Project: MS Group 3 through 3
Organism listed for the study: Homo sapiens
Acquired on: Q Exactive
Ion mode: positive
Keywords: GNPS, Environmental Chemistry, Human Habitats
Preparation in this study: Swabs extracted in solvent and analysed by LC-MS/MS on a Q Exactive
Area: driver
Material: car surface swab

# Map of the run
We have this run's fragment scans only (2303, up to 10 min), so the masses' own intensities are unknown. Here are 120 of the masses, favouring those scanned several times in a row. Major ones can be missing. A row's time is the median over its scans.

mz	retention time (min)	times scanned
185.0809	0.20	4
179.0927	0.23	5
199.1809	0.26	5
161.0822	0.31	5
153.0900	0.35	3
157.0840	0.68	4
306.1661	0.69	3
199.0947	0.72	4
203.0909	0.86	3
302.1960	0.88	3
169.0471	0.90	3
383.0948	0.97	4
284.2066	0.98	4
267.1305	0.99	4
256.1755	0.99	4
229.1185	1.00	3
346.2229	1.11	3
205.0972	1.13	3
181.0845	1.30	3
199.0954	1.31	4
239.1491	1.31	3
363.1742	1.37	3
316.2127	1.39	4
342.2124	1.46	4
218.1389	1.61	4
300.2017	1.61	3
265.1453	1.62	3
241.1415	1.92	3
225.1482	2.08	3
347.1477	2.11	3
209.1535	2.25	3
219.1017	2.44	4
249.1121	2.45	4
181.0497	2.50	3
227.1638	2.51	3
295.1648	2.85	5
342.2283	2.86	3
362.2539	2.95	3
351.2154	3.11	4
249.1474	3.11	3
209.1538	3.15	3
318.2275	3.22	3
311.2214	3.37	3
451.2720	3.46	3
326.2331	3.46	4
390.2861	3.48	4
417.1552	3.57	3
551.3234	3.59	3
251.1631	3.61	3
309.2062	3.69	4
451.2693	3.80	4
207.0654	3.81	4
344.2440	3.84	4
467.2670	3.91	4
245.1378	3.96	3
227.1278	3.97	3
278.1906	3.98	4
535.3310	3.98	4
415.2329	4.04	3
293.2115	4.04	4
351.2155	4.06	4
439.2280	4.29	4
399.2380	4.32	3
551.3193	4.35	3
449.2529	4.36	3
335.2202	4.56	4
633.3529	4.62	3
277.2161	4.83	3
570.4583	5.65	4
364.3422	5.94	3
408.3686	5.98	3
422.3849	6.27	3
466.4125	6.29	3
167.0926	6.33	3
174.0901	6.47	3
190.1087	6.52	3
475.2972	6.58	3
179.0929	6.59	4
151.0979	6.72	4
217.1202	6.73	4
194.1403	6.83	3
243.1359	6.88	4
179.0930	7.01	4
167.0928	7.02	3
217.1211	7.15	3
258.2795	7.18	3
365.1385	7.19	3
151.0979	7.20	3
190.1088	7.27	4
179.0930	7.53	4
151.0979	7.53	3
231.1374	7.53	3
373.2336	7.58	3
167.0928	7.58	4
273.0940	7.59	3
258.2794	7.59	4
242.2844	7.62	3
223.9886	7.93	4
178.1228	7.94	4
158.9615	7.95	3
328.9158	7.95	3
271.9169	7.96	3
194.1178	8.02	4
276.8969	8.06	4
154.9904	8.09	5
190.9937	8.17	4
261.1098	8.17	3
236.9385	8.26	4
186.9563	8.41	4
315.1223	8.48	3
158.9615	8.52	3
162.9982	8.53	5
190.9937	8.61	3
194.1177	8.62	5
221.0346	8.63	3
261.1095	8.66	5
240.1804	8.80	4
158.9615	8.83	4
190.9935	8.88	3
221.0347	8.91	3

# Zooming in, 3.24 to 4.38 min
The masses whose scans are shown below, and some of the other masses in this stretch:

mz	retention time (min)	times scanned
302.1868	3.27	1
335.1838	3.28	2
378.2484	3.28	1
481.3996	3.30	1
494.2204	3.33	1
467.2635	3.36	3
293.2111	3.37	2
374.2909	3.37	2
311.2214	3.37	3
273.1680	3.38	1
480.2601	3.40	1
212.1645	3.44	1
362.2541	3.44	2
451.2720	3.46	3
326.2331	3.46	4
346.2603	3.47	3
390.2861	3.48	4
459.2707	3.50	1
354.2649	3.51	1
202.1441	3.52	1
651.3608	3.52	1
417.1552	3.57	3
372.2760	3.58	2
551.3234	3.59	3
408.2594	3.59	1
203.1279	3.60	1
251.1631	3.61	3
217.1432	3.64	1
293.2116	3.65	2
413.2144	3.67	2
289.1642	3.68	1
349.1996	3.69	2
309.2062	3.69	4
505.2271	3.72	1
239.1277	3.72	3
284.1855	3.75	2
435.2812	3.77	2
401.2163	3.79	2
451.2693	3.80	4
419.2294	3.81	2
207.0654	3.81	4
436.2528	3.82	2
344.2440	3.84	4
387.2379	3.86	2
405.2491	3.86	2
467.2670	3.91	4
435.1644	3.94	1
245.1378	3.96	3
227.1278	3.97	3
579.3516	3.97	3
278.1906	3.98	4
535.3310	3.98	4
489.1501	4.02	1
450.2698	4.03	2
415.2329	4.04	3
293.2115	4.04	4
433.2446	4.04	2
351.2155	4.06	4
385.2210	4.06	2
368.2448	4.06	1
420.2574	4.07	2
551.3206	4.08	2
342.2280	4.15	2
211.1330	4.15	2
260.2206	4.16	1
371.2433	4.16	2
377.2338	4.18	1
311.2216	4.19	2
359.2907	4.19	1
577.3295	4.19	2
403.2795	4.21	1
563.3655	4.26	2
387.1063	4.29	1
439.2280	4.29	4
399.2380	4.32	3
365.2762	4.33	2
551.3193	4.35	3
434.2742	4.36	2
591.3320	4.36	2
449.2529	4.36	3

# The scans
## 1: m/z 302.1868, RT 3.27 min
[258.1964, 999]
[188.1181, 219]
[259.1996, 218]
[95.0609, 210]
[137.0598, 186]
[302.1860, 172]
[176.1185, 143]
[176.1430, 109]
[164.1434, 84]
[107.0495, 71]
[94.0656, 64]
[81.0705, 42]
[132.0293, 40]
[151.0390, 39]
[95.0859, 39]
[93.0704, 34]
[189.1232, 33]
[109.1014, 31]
Best formula C17H23N3O2 as [M+H]+; not identified further.
Peak formulas, by exact mass:
302.1860 C17H24N3O2+ precursor
258.1964 C16H24N3+ loss of CO2
188.1181 C11H14N3+ loss of C6H10O2
176.1430 C12H18N+ loss of C5H6N2O2
176.1185 C10H14N3+ loss of C7H10O2
164.1434 C11H18N+ loss of C6H6N2O2
137.0598 C8H9O2+ loss of C9H15N3
107.0495 C7H7O+ loss of C10H17N3O
95.0609 C5H7N2+
94.0656 C6H8N+
81.0705 C6H9+

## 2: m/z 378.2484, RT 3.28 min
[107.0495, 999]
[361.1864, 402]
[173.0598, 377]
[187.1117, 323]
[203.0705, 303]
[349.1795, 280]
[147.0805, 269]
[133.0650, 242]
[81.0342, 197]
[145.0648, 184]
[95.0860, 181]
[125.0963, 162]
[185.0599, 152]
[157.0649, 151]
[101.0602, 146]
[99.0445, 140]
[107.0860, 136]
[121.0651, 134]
Best ion formula, uncertain: C18H36NO7+. Another ion of the same compound would help confirm this.
Peak formulas, by exact mass:
203.0705 C12H11O3+
187.1117 C13H15O+
185.0599 C12H9O2+
173.0598 C11H9O2+
157.0649 C11H9O+
147.0805 C10H11O+
145.0648 C10H9O+
133.0650 C9H9O+
121.0651 C8H9O+
107.0860 C8H11+
107.0495 C7H7O+
101.0602 C5H9O2+
99.0445 C5H7O2+
95.0860 C7H11+
81.0342 C5H5O+

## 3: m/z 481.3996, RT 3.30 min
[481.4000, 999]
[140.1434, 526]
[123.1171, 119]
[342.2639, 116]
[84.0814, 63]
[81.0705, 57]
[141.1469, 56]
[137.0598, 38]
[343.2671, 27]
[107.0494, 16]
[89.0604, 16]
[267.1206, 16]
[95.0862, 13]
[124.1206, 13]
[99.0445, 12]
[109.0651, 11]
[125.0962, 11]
Likely formula C28H52N2O4 ([M+H]+, ion C28H53N2O4+).
Peak formulas, by exact mass:
481.4000 C28H53N2O4+ precursor
342.2639 C19H36NO4+ loss of C9H17N
140.1434 C9H18N+
137.0598 C8H9O2+
123.1171 C9H15+
84.0814 C5H10N+
81.0705 C6H9+
Structure candidates for C28H52N2O4 [M+H]+, most likely first:
Bis(2,2,6,6-tetramethyl-4-piperidyl)sebacate, CC1(C)CC(OC(=O)CCCCCCCCC(=O)OC2CC(C)(C)NC(C)(C)C2)CC(C)(C)N1 (0.16)
CC1(C)CC(OC(=O)C(CCCCCCCC(=O)O)C2CC(C)(C)NC(C)(C)C2)CC(C)(C)N1 (0.04)
bis(2,2,4,6-tetramethylpiperidin-4-yl) decanedioate, CC1CC(C)(OC(=O)CCCCCCCCC(=O)OC2(C)CC(C)NC(C)(C)C2)CC(C)(C)N1 (0.03)
bis(2,2,6,6-tetramethylpiperidin-3-yl) decanedioate, CC1(C)CCC(OC(=O)CCCCCCCCC(=O)OC2CCC(C)(C)NC2(C)C)C(C)(C)N1 (0.03)
not listed (0.74)

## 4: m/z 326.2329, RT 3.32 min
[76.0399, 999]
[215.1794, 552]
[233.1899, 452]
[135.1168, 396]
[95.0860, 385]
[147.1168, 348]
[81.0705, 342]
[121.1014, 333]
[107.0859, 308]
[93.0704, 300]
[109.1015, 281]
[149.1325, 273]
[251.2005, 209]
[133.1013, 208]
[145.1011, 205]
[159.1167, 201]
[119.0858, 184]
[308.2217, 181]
Composition C18H32NO4+; not identified further.
Peak formulas, by exact mass:
308.2217 C18H30NO3+ loss of H2O
251.2005 C16H27O2+ loss of C2H5NO2
233.1899 C16H25O+ loss of C2H7NO3
215.1794 C16H23+
159.1167 C12H15+
149.1325 C11H17+ loss of C7H15NO4
147.1168 C11H15+ loss of C7H17NO4
145.1011 C11H13+
135.1168 C10H15+ loss of C8H17NO4
133.1013 C10H13+ loss of C8H19NO4
121.1014 C9H13+
119.0858 C9H11+
109.1015 C8H13+
107.0859 C8H11+
95.0860 C7H11+
93.0704 C7H9+
81.0705 C6H9+
76.0399 C2H6NO2+

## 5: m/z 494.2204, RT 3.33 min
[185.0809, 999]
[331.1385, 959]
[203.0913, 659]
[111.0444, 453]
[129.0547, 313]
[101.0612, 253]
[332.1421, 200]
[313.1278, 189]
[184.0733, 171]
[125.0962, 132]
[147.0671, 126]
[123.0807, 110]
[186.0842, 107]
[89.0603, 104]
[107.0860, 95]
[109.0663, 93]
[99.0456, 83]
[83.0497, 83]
Tentatively O=C(O)CCCCC(=O)OCC(COC(=O)CCCCC(=O)O)OC(=O)CCCCC(=O)O (C21H32O12, [M+NH4]+).
Peak formulas, by exact mass:
331.1385 C15H23O8+ loss of C6H13NO4
313.1278 C15H21O7+ loss of C6H15NO5
203.0913 C9H15O5+
185.0809 C9H13O4+
129.0547 C6H9O3+
111.0444 C6H7O2+
107.0860 C8H11+
89.0603 C4H9O2+
83.0497 C5H7O+
Structure candidates for C21H32O12 [M+NH4]+, most likely first:
O=C(O)CCCCC(=O)OCC(COC(=O)CCCCC(=O)O)OC(=O)CCCCC(=O)O (0.66)
not listed (0.34)

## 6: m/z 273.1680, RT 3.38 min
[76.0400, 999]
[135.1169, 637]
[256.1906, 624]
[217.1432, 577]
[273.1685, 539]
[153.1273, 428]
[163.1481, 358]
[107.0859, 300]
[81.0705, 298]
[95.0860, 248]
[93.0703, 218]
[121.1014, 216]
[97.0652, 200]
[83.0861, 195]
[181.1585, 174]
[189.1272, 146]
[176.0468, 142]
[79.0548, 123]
Low-mass fragments fit 163.1481 C12H19+, 135.1169 C10H15+, 121.1014 C9H13+, 107.0859 C8H11+, 95.0860 C7H11+, 93.0703 C7H9+, 83.0861 C6H11+, 81.0705 C6H9+, 79.0548 C6H7+. Formula: undetermined. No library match.

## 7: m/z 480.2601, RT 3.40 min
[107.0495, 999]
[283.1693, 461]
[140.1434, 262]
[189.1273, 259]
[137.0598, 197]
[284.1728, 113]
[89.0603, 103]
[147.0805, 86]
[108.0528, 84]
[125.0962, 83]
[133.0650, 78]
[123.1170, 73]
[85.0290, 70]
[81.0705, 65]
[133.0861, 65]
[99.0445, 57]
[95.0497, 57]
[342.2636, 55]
Composition C25H38NO8+; not identified further.
Peak formulas, by exact mass:
283.1693 C19H23O2+ loss of C6H15NO6
189.1273 C13H17O+
147.0805 C10H11O+
137.0598 C8H9O2+
133.0861 C6H13O3+
133.0650 C9H9O+
123.1170 C9H15+
107.0495 C7H7O+
99.0445 C5H7O2+
95.0497 C6H7O+
89.0603 C4H9O2+
85.0290 C4H5O2+
81.0705 C6H9+

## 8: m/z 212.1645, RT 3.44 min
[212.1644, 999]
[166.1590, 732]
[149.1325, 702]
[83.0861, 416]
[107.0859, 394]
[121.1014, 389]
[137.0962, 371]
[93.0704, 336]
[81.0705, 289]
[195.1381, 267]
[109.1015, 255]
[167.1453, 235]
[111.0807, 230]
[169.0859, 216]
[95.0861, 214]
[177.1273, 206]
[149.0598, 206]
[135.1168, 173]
Composition C12H22NO2+; not identified further.
Peak formulas, by exact mass:
212.1644 C12H22NO2+ precursor
195.1381 C12H19O2+ loss of NH3
177.1273 C12H17O+ loss of H2O + NH3
166.1590 C11H20N+ loss of CH2O2
149.1325 C11H17+ loss of CH5NO2
137.0962 C9H13O+ loss of C3H9NO
135.1168 C10H15+ loss of C2H7NO2
121.1014 C9H13+ loss of C3H9NO2
111.0807 C7H11O+ loss of C5H11NO
109.1015 C8H13+ loss of C4H9NO2
107.0859 C8H11+ loss of C4H11NO2
95.0861 C7H11+ loss of C5H11NO2
93.0704 C7H9+ loss of C5H13NO2
83.0861 C6H11+ loss of C6H11NO2
81.0705 C6H9+ loss of C6H13NO2

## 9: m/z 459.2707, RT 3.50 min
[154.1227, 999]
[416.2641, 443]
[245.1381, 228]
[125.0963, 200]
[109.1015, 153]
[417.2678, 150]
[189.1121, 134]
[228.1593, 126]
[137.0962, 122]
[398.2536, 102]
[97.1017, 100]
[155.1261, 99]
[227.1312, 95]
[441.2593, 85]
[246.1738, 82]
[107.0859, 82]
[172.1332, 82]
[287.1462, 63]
Likely formula C22H38N2O8 ([M+H]+, ion C22H39N2O8+).
Peak formulas, by exact mass:
441.2593 C22H37N2O7+ loss of H2O
416.2641 C21H38NO7+ loss of HNCO
398.2536 C21H36NO6+ loss of CH3NO2
287.1462 C9H23N2O8+ loss of C13H16
245.1381 C12H21O5+
228.1593 C12H22NO3+
189.1121 C9H17O4+
172.1332 C9H18NO2+
154.1227 C9H16NO+
137.0962 C9H13O+
109.1015 C8H13+
107.0859 C8H11+
97.1017 C7H13+

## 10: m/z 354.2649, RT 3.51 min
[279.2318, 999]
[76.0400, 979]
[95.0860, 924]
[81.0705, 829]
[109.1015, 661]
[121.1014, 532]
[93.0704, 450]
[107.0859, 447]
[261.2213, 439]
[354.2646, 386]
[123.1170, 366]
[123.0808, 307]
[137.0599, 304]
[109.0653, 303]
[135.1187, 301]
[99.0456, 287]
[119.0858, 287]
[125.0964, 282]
Best ion formula, uncertain: C20H36NO4+. Another ion of the same compound would help confirm this.
Peak formulas, by exact mass:
354.2646 C20H36NO4+ precursor
279.2318 C18H31O2+ loss of C2H5NO2
261.2213 C18H29O+ loss of C2H7NO3
137.0599 C8H9O2+
123.1170 C9H15+
121.1014 C9H13+
119.0858 C9H11+
109.1015 C8H13+
109.0653 C7H9O+
107.0859 C8H11+
95.0860 C7H11+
93.0704 C7H9+
81.0705 C6H9+
76.0400 C2H6NO2+

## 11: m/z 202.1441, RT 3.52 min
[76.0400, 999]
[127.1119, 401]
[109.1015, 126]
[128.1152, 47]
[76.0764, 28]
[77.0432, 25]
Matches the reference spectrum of Capryloylglycine. Formula C10H19NO3, ion [M+H]+, structure CCCCCCCC(=O)NCC(=O)O.
Peak formulas, by exact mass:
127.1119 C8H15O+ from *C(=O)CCCCCCC
109.1015 C8H13+ loss of C2H7NO3
76.0400 C2H6NO2+ loss of C8H14O

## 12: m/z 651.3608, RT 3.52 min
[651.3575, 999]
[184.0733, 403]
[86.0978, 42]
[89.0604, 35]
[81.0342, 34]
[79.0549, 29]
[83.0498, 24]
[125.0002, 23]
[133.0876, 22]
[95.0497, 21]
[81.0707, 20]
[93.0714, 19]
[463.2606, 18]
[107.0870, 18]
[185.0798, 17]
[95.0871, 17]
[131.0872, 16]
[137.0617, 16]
Low-mass fragments fit 95.0497 C6H7O+, 89.0604 C4H9O2+, 83.0498 C5H7O+, 81.0342 C5H5O+, 79.0549 C6H7+. Formula: undetermined. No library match.

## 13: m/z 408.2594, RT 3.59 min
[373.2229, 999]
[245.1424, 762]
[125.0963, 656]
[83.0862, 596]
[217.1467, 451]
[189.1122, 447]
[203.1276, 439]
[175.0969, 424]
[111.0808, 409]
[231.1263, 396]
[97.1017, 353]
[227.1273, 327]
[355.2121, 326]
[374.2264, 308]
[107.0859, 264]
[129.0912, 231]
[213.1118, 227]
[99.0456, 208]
Composition C19H38NO8+; not identified further.
Peak formulas, by exact mass:
373.2229 C19H33O7+ loss of H2O + NH3
355.2121 C19H31O6+ loss of 2 H2O + NH3
217.1467 C14H19NO+•
213.1118 C11H17O4+
203.1276 C10H19O4+
189.1122 C9H17O4+
175.0969 C8H15O4+
129.0912 C7H13O2+
111.0808 C7H11O+
107.0859 C8H11+
97.1017 C7H13+
83.0862 C6H11+

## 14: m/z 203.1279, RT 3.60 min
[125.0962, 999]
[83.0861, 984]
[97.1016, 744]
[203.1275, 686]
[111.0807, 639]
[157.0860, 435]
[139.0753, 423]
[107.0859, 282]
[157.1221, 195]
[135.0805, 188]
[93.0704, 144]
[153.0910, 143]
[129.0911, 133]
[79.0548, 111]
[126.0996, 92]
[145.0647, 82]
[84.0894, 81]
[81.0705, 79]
Composition C10H19O4+; not identified further.
Peak formulas, by exact mass:
203.1275 C10H19O4+ precursor
157.1221 C9H17O2+ loss of CH2O2
157.0860 C8H13O3+ loss of C2H6O
153.0910 C9H13O2+
139.0753 C8H11O2+
135.0805 C9H11O+
129.0911 C7H13O2+ loss of C3H6O2
111.0807 C7H11O+ loss of C3H8O3
107.0859 C8H11+
97.1016 C7H13+ loss of C3H6O4
93.0704 C7H9+
83.0861 C6H11+ loss of C4H8O4
81.0705 C6H9+ loss of C4H10O4
79.0548 C6H7+

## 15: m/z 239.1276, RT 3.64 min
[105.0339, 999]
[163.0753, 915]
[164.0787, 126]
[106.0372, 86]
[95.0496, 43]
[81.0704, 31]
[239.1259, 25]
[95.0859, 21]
Likely formula C13H18O4 ([M+H]+, ion C13H19O4+).
Peak formulas, by exact mass:
239.1259 C13H19O4+ precursor
163.0753 C10H11O2+ loss of C3H8O2
105.0339 C7H5O+ loss of C6H14O3
95.0496 C6H7O+ loss of C7H12O3

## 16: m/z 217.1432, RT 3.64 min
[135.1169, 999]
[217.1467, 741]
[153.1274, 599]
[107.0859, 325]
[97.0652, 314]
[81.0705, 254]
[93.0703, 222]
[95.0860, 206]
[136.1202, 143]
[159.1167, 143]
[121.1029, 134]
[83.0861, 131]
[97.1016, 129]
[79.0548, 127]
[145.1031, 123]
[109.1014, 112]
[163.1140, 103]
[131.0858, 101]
Level 3: related to the [M+H]+ ion of Dodecanedioic acid, O=C(O)CCCCCCCCCCC(=O)O, with -CH2 (-14.0157 Da). So [M+H]+ of C11H20O4. The link is tentative.
Peak formulas, by exact mass:
153.1274 C10H17O+ loss of CH2O2 + H2O
135.1169 C10H15+
131.0858 C10H11+
109.1014 C8H13+ loss of C3H8O4
107.0859 C8H11+
97.1016 C7H13+ loss of C4H8O4
97.0652 C6H9O+ loss of C5H12O3
95.0860 C7H11+ loss of C4H10O4
93.0703 C7H9+
83.0861 C6H11+ loss of C5H10O4
81.0705 C6H9+ loss of C5H12O4
79.0548 C6H7+

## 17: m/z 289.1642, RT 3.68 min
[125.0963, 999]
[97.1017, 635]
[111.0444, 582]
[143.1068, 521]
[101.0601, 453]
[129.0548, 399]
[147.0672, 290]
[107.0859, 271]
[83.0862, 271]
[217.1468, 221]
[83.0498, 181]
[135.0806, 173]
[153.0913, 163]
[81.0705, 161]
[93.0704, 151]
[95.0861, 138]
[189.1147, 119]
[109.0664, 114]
Composition C14H25O6+; not identified further.
Peak formulas, by exact mass:
153.0913 C9H13O2+ loss of C5H12O4
143.1068 C8H15O2+ loss of C6H10O4
135.0806 C9H11O+
129.0548 C6H9O3+ loss of C8H16O3
111.0444 C6H7O2+ loss of C8H18O4
107.0859 C8H11+ loss of C6H14O6
101.0601 C5H9O2+ loss of C9H16O4
97.1017 C7H13+ loss of C7H12O6
95.0861 C7H11+ loss of C7H14O6
93.0704 C7H9+ loss of C7H16O6
83.0862 C6H11+
83.0498 C5H7O+
81.0705 C6H9+

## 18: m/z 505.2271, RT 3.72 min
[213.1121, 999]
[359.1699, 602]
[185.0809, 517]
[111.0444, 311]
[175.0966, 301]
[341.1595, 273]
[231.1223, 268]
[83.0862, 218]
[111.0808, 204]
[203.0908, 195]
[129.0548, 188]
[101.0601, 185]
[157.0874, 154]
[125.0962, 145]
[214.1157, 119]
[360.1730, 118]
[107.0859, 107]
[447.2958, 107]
Best ion formula, uncertain: C23H37O12+.
Peak formulas, by exact mass:
359.1699 C17H27O8+ loss of C6H10O4
341.1595 C17H25O7+ loss of C6H12O5
231.1223 C11H19O5+
213.1121 C11H17O4+
185.0809 C9H13O4+
175.0966 C8H15O4+
129.0548 C6H9O3+
111.0808 C7H11O+
111.0444 C6H7O2+
107.0859 C8H11+
101.0601 C5H9O2+
83.0862 C6H11+

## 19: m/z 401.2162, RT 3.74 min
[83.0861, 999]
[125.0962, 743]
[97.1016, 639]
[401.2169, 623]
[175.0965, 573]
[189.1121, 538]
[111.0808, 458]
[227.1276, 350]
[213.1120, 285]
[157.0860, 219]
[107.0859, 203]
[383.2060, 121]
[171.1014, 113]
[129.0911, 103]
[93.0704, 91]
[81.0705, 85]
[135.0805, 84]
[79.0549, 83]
Best ion formula, uncertain: C20H33O8+.
Peak formulas, by exact mass:
401.2169 C20H33O8+ precursor
383.2060 C20H31O7+ loss of H2O
227.1276 C12H19O4+ loss of C8H14O4
213.1120 C11H17O4+ loss of C9H16O4
189.1121 C9H17O4+
175.0965 C8H15O4+
171.1014 C9H15O3+
157.0860 C8H13O3+
135.0805 C9H11O+
129.0911 C7H13O2+
111.0808 C7H11O+
107.0859 C8H11+
97.1016 C7H13+
93.0704 C7H9+
83.0861 C6H11+
81.0705 C6H9+
79.0549 C6H7+

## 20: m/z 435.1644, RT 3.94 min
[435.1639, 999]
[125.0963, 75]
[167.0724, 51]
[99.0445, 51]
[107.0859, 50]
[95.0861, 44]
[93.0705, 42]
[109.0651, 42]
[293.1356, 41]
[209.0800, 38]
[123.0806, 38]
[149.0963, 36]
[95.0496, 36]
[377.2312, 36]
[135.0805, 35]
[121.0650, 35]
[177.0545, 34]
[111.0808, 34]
Best ion formula, uncertain: C22H27O9+. Another ion of the same compound would help confirm this.
Peak formulas, by exact mass:
435.1639 C22H27O9+ precursor
177.0545 C10H9O3+
149.0963 C10H13O+
135.0805 C9H11O+
121.0650 C8H9O+
111.0808 C7H11O+
109.0651 C7H9O+
107.0859 C8H11+
99.0445 C5H7O2+
95.0861 C7H11+
95.0496 C6H7O+
93.0705 C7H9+

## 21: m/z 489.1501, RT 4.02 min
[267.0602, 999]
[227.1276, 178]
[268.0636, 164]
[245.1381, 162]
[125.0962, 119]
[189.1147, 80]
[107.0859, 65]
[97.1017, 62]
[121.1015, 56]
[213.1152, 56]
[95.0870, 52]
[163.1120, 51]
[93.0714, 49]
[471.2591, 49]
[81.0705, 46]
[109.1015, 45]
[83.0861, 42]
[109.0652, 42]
Low-mass fragments fit 121.1015 C9H13+, 107.0859 C8H11+, 97.1017 C7H13+. Tentative formulas, best first: C23H25N2O10+, score 0.45. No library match.

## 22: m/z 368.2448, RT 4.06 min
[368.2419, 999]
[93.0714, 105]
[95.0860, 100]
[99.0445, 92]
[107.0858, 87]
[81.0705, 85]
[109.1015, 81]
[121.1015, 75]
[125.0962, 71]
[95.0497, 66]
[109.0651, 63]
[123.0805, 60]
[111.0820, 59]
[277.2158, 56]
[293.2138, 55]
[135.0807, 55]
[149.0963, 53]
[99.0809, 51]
Best ion formula, uncertain: C20H34NO5+.
Peak formulas, by exact mass:
368.2419 C20H34NO5+ precursor
277.2158 C18H29O2+ loss of C2H5NO3
149.0963 C10H13O+
135.0807 C9H11O+
121.1015 C9H13+
109.1015 C8H13+
109.0651 C7H9O+
107.0858 C8H11+
99.0809 C6H11O+
99.0445 C5H7O2+
95.0860 C7H11+
95.0497 C6H7O+
81.0705 C6H9+

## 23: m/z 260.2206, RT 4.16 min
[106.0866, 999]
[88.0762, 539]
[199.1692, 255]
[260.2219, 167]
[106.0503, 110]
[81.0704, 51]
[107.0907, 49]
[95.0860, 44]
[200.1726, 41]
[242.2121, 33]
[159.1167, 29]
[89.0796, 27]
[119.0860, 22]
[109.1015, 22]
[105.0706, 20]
[M+H]+ of C14H29NO3, probably N,N-bis(2-hydroxyethyl)decanamide, CCCCCCCCCC(=O)N(CCO)CCO.
Peak formulas, by exact mass:
260.2219 C14H30NO3+ precursor
199.1692 C12H23O2+ loss of C2H7NO
106.0866 C4H12NO2+ from *N(CCO)CCO
106.0503 C3H8NO3+ loss of C11H22
95.0860 C7H11+
88.0762 C4H10NO+ loss of C10H20O2
81.0704 C6H9+
Structure candidates for C14H29NO3 [M+H]+, most likely first:
N,N-bis(2-hydroxyethyl)decanamide, CCCCCCCCCC(=O)N(CCO)CCO (0.72)
not listed (0.28)

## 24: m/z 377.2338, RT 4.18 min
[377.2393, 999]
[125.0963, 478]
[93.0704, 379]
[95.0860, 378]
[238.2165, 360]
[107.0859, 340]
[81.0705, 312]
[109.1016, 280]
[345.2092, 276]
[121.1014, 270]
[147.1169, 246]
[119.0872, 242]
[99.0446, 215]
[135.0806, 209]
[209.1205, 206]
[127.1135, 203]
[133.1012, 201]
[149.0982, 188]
Mass differences fit CH4O to 345.2092. Low-mass fragments fit 147.1169 C11H15+, 133.1012 C10H13+, 121.1014 C9H13+, 109.1016 C8H13+, 107.0859 C8H11+, 99.0446 C5H7O2+, 95.0860 C7H11+, 93.0704 C7H9+, 81.0705 C6H9+. Formula: undetermined. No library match. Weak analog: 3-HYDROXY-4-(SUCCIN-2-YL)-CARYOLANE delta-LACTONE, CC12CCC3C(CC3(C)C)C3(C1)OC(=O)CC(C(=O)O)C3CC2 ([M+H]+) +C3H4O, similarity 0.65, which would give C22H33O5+.

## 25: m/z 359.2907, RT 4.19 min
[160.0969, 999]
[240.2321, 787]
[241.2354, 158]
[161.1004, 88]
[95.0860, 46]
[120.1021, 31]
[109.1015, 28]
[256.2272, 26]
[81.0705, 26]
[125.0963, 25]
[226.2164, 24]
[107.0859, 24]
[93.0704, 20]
Tentative formulas, best first: C19H39N2O4+, score 0.43. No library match.

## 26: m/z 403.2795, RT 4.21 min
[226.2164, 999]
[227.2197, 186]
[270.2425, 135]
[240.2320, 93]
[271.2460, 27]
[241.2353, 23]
Best ion formula, uncertain: C20H39N2O6+. Likely class: Carboxylic acids and derivatives.
Peak formulas, by exact mass:
270.2425 C16H32NO2+ loss of C4H7NO4
240.2320 C15H30NO+ loss of C5H9NO5
226.2164 C14H28NO+ loss of C6H11NO5
Structure candidates for C20H38N2O6 [M+H]+, most likely first:
CCCCCCCCCCCC(=O)N(CCO)CCN(CC(=O)O)CC(=O)O (0.28)
CCCCCCCCCCCC(=O)NCCN(CCOCC(=O)O)CC(=O)O (0.10)
not listed (0.62)

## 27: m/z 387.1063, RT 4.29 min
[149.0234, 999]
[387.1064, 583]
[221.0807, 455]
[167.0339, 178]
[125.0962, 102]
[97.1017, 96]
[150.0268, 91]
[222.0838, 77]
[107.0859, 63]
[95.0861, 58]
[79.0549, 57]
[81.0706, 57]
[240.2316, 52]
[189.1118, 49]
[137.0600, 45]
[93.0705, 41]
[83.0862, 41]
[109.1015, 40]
Low-mass fragments fit 107.0859 C8H11+, 97.1017 C7H13+, 95.0861 C7H11+, 81.0706 C6H9+, 79.0549 C6H7+. Tentative formulas, best first: C20H19O8+, score 0.34. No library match.

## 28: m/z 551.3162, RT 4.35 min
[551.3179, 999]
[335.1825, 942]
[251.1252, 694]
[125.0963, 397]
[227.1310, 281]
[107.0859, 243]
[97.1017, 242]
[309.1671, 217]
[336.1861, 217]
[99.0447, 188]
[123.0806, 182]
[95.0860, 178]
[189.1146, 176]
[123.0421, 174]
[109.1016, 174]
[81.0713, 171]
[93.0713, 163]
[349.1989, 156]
Low-mass fragments fit 109.1016 C8H13+, 107.0859 C8H11+, 99.0447 C5H7O2+, 97.1017 C7H13+, 95.0860 C7H11+. Formula: undetermined. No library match.

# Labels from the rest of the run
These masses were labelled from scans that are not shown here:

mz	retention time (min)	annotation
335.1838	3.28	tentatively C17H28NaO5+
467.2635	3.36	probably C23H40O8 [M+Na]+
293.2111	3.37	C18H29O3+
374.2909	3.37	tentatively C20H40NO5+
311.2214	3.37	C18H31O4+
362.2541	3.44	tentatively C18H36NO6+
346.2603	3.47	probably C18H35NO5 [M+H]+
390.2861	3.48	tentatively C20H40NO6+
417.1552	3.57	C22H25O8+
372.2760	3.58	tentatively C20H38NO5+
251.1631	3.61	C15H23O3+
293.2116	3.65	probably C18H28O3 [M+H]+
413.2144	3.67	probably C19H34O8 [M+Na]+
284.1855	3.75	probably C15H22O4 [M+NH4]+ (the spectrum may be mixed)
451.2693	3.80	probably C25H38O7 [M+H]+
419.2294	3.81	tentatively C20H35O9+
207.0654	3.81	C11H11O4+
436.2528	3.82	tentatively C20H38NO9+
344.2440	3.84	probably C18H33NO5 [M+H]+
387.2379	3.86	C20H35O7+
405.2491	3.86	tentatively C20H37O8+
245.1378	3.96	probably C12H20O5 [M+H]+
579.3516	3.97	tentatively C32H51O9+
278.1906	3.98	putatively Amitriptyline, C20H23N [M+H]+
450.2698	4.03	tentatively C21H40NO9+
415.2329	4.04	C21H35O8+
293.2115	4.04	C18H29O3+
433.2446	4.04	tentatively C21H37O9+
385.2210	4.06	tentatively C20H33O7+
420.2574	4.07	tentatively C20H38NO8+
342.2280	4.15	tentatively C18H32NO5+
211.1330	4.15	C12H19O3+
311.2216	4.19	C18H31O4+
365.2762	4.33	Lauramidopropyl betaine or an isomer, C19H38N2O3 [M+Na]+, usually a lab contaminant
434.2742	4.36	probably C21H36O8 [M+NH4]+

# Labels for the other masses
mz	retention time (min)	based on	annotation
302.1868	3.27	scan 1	probably C17H23N3O2 [M+H]+
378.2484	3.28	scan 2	tentatively C18H36NO7+
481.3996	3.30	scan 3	probably C28H52N2O4 [M+H]+
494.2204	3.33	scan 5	tentatively O=C(O)CCCCC(=O)OCC(COC(=O)CCCCC(=O)O)OC(=O)CCCCC(=O)O, C21H32O12 [M+NH4]+, usually a lab contaminant
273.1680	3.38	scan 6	no label
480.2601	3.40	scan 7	C25H38NO8+
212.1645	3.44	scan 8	C12H22NO2+
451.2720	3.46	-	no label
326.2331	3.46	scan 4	C18H32NO4+
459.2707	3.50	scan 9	probably C22H38N2O8 [M+H]+
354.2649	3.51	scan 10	tentatively C20H36NO4+
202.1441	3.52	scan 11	putatively Capryloylglycine, C10H19NO3 [M+H]+
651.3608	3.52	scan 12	no label
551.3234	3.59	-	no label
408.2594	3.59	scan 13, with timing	probably [M+NH4]+ of the molecule that gives 413.2144 (C19H34O8)
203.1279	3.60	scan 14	C10H19O4+
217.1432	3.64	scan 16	probably C11H20O4 [M+H]+
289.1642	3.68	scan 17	C14H25O6+
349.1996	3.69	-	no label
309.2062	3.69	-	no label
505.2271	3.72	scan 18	tentatively C23H37O12+
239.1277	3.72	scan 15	probably C13H18O4 [M+H]+
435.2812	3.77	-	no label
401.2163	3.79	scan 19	tentatively C20H33O8+
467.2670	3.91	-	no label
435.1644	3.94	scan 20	tentatively C22H27O9+
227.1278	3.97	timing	probably [M+H-H2O]+ of the molecule that gives 245.1378 (C12H20O5)
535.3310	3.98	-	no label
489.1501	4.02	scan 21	no label
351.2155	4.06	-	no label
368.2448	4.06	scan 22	tentatively C20H34NO5+
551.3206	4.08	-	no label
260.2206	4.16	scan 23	likely N,N-bis(2-hydroxyethyl)decanamide, C14H29NO3 [M+H]+, usually a lab contaminant
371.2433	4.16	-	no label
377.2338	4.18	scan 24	no label
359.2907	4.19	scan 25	no label
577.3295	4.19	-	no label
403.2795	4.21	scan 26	tentatively C20H39N2O6+
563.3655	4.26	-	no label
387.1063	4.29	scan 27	no label
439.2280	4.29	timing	probably [M+Na]+ of the molecule that gives 434.2742 (C21H36O8)
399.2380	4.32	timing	probably [M+H-H2O]+ of the molecule that gives 434.2742 (C21H36O8)
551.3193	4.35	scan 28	no label
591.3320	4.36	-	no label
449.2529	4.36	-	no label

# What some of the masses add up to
- At 3.67 min, 2 masses probably come from one molecule, C19H34O8: 413.2144 [M+Na]+ and 408.2594 [M+NH4]+.
- At 3.96 min, 2 masses probably come from one molecule, C12H20O5: 245.1378 [M+H]+ and 227.1278 [M+H-H2O]+.
- At 4.36 min, 3 masses probably come from one molecule, C21H36O8: 434.2742 [M+NH4]+, 439.2280 [M+Na]+ and 399.2380 [M+H-H2O]+.